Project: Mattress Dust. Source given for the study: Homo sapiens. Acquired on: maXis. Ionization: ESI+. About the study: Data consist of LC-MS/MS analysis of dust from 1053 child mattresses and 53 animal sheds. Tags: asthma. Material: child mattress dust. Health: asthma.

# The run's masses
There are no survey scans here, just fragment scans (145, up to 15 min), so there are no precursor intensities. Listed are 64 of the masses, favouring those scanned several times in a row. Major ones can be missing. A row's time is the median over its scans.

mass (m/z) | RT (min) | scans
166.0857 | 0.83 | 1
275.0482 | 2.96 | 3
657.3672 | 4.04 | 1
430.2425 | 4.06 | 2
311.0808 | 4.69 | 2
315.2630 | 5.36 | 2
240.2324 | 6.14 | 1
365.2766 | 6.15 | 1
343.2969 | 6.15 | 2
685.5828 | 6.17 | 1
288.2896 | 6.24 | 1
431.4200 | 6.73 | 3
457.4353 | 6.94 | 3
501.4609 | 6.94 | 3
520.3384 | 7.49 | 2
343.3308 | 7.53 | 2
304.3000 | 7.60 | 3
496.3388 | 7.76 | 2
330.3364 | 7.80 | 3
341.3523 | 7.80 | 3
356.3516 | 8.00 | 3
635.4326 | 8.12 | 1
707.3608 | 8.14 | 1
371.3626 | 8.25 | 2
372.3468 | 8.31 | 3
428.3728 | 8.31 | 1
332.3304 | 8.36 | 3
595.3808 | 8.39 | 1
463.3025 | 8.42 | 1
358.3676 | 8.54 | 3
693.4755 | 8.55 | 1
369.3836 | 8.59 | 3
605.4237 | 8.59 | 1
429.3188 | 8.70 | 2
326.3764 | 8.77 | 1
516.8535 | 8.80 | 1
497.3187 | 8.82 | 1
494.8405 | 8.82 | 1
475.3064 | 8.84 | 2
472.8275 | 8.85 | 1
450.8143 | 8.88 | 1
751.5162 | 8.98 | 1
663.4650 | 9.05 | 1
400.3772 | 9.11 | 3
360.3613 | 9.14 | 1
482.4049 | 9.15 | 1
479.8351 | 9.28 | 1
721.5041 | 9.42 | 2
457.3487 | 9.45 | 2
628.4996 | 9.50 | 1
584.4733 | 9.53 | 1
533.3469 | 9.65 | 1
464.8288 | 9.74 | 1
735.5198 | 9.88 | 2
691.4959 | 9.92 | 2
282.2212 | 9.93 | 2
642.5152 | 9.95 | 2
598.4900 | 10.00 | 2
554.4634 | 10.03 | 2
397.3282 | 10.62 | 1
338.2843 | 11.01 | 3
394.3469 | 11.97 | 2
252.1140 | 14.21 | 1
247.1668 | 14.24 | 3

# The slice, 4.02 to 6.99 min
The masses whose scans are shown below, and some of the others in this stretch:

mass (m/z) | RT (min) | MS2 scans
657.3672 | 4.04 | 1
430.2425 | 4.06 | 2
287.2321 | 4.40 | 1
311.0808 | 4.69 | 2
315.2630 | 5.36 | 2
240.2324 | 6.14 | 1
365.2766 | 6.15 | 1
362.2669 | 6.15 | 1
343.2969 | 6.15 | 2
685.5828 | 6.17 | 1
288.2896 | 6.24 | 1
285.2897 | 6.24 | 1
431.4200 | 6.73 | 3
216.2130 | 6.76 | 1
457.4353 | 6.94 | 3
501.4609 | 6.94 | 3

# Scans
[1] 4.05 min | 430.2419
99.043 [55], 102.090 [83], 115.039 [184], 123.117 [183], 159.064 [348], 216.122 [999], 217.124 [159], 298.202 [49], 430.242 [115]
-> [M+H]+ of C21H35NO8, probably COC(=O)CCC(=O)OCCN1C(C)(C)CC(OC(=O)CCC(=O)OC)CC1(C)C. Estimated probability 0.78.
Chance of each structure for C21H35NO8 [M+H]+: COC(=O)CCC(=O)OCCN1C(C)(C)CC(OC(=O)CCC(=O)OC)CC1(C)C, p=0.78; something else, p=0.22
Peak assignments: m/z 99.043 C5H7O2+; m/z 102.090 C5H12NO+; m/z 115.039 C5H7O3+; m/z 123.117 C9H15+; m/z 159.064 C7H11O4+; m/z 216.122 C10H18NO4+; m/z 298.202 C16H28NO4+; m/z 430.242 C21H36NO8+ (precursor)

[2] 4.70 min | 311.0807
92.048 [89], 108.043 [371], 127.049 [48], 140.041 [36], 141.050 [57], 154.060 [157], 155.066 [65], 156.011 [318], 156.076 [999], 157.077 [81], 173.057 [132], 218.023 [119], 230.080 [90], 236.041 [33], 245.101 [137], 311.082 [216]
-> [M+H]+ of C12H14N4O4S, probably Sulfadimethoxine, COc1cc(NS(=O)(=O)c2ccc(N)cc2)nc(OC)n1. Estimated probability 0.78.
Chance of each structure for C12H14N4O4S [M+H]+: Sulfadimethoxine, COc1cc(NS(=O)(=O)c2ccc(N)cc2)nc(OC)n1, p=0.78; sulphamoprine, COc1cc(OC)nc(NS(=O)(=O)c2ccc(N)cc2)n1, p=0.09; Sulfadoxine, COc1ncnc(NS(=O)(=O)c2ccc(N)cc2)c1OC, p=0.05; something else, p=0.08
Peak assignments: m/z 92.048 C6H6N+; m/z 108.043 C6H6NO+; m/z 127.049 C5H7N2O2+; m/z 141.050 C6H9N2S+; m/z 154.060 C6H8N3O2+; m/z 156.011 C6H6NO2S+; m/z 156.076 C6H10N3O2+; m/z 173.057 C6H9N2O4+; m/z 218.023 C6H8N3O4S+ (C6H7N lost); m/z 245.101 C12H13N4O2+ (H2O2S lost); m/z 311.082 C12H15N4O4S+ (precursor)

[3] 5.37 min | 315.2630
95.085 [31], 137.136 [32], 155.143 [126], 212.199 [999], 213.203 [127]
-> [M+H]+ of C17H34N2O3; best candidate, uncertain: 2-[3-(decanoylamino)propyl-dimethylazaniumyl]acetate, CCCCCCCCCC(=O)NCCC[N+](C)(C)CC(=O)[O-]. Estimated probability 0.54.
Chance of each structure for C17H34N2O3 [M+H]+: 2-[3-(decanoylamino)propyl-dimethylazaniumyl]acetate, CCCCCCCCCC(=O)NCCC[N+](C)(C)CC(=O)[O-], p=0.54; something else, p=0.46
Peak assignments: m/z 155.143 C10H19O+; m/z 212.199 C13H26NO+

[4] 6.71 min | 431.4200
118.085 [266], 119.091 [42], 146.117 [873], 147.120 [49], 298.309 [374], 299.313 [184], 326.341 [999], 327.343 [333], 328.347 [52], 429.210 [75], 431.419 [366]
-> Likely CCCCCCCCCCCCCCCCN(CCO)CCCN(CCO)CCO or a close isomer (C25H54N2O3, [M+H]+). Estimated probability 0.72.
Peak assignments: m/z 118.085 C5H12NO2+; m/z 146.117 C7H16NO2+; m/z 298.309 C19H40NO+; m/z 326.341 C21H44NO+; m/z 431.419 C25H55N2O3+ (precursor)

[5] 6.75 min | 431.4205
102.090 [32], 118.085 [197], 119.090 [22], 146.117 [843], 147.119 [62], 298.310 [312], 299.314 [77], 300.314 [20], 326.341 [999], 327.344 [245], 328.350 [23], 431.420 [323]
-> Likely CCCCCCCCCCCCCCCCN(CCO)CCCN(CCO)CCO or a close isomer (C25H54N2O3, [M+H]+). Estimated probability 0.72.
Peak assignments: m/z 118.085 C5H12NO2+; m/z 146.117 C7H16NO2+; m/z 298.310 C19H40NO+; m/z 326.341 C21H44NO+; m/z 431.420 C25H55N2O3+ (precursor)

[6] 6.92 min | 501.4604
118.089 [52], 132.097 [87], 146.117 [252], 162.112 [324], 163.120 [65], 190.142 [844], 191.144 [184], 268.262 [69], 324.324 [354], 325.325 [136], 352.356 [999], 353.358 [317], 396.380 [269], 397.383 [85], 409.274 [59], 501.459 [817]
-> Tentative formulas, best first: C29H61N2O4+, score 0.16.

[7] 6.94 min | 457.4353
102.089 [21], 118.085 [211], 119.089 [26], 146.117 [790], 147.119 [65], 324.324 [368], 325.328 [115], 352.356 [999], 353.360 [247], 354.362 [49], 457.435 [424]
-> [M+H]+ of C27H56N2O3; a weak lead is CCCCCCCCC=CCCCCCCCCN(CCO)CCCN(CCO)CCO or something close to it. Estimated probability 0.65.
Peak assignments: m/z 118.085 C5H12NO2+; m/z 146.117 C7H16NO2+; m/z 324.324 C21H42NO+; m/z 352.356 C23H46NO+; m/z 457.435 C27H57N2O3+ (precursor)

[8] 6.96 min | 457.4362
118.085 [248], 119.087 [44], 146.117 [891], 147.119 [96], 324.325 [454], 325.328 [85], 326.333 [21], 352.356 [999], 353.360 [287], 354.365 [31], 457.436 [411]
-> [M+H]+ of C27H56N2O3; a weak lead is CCCCCCCCC=CCCCCCCCCN(CCO)CCCN(CCO)CCO or something close to it. Estimated probability 0.65.
Peak assignments: m/z 118.085 C5H12NO2+; m/z 146.117 C7H16NO2+; m/z 324.325 C21H42NO+; m/z 352.356 C23H46NO+; m/z 457.436 C27H57N2O3+ (precursor)

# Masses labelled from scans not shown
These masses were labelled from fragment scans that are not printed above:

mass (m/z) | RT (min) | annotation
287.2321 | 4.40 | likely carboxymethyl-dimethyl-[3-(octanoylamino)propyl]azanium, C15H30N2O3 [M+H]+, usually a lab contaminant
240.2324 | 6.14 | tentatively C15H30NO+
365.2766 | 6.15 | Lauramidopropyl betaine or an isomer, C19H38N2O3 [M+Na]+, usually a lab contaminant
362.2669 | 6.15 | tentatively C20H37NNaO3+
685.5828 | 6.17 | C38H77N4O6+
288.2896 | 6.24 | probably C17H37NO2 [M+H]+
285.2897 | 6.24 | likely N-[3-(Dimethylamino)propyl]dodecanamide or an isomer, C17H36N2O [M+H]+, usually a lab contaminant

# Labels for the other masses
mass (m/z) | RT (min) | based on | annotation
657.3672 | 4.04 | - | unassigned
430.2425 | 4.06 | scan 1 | likely COC(=O)CCC(=O)OCCN1C(C)(C)CC(OC(=O)CCC(=O)OC)CC1(C)C, C21H35NO8 [M+H]+, usually a lab contaminant
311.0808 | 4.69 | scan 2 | likely Sulfadimethoxine, C12H14N4O4S [M+H]+, often an added standard
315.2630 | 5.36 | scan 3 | tentatively 2-[3-(decanoylamino)propyl-dimethylazaniumyl]acetate, C17H34N2O3 [M+H]+, usually a lab contaminant
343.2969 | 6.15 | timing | probably [M+H]+ of the molecule that gives 365.2766 (Lauramidopropyl betaine or an isomer), usually a lab contaminant
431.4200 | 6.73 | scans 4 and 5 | likely CCCCCCCCCCCCCCCCN(CCO)CCCN(CCO)CCO or an isomer, C25H54N2O3 [M+H]+
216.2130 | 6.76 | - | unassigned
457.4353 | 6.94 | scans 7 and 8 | tentatively CCCCCCCCC=CCCCCCCCCN(CCO)CCCN(CCO)CCO or an isomer, C27H56N2O3 [M+H]+
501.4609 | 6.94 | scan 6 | unassigned

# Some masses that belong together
- At 6.15 min, 2 masses probably come from one molecule, Lauramidopropyl betaine or an isomer (C19H38N2O3), usually a lab contaminant: 365.2766 [M+Na]+ and 343.2969 [M+H]+.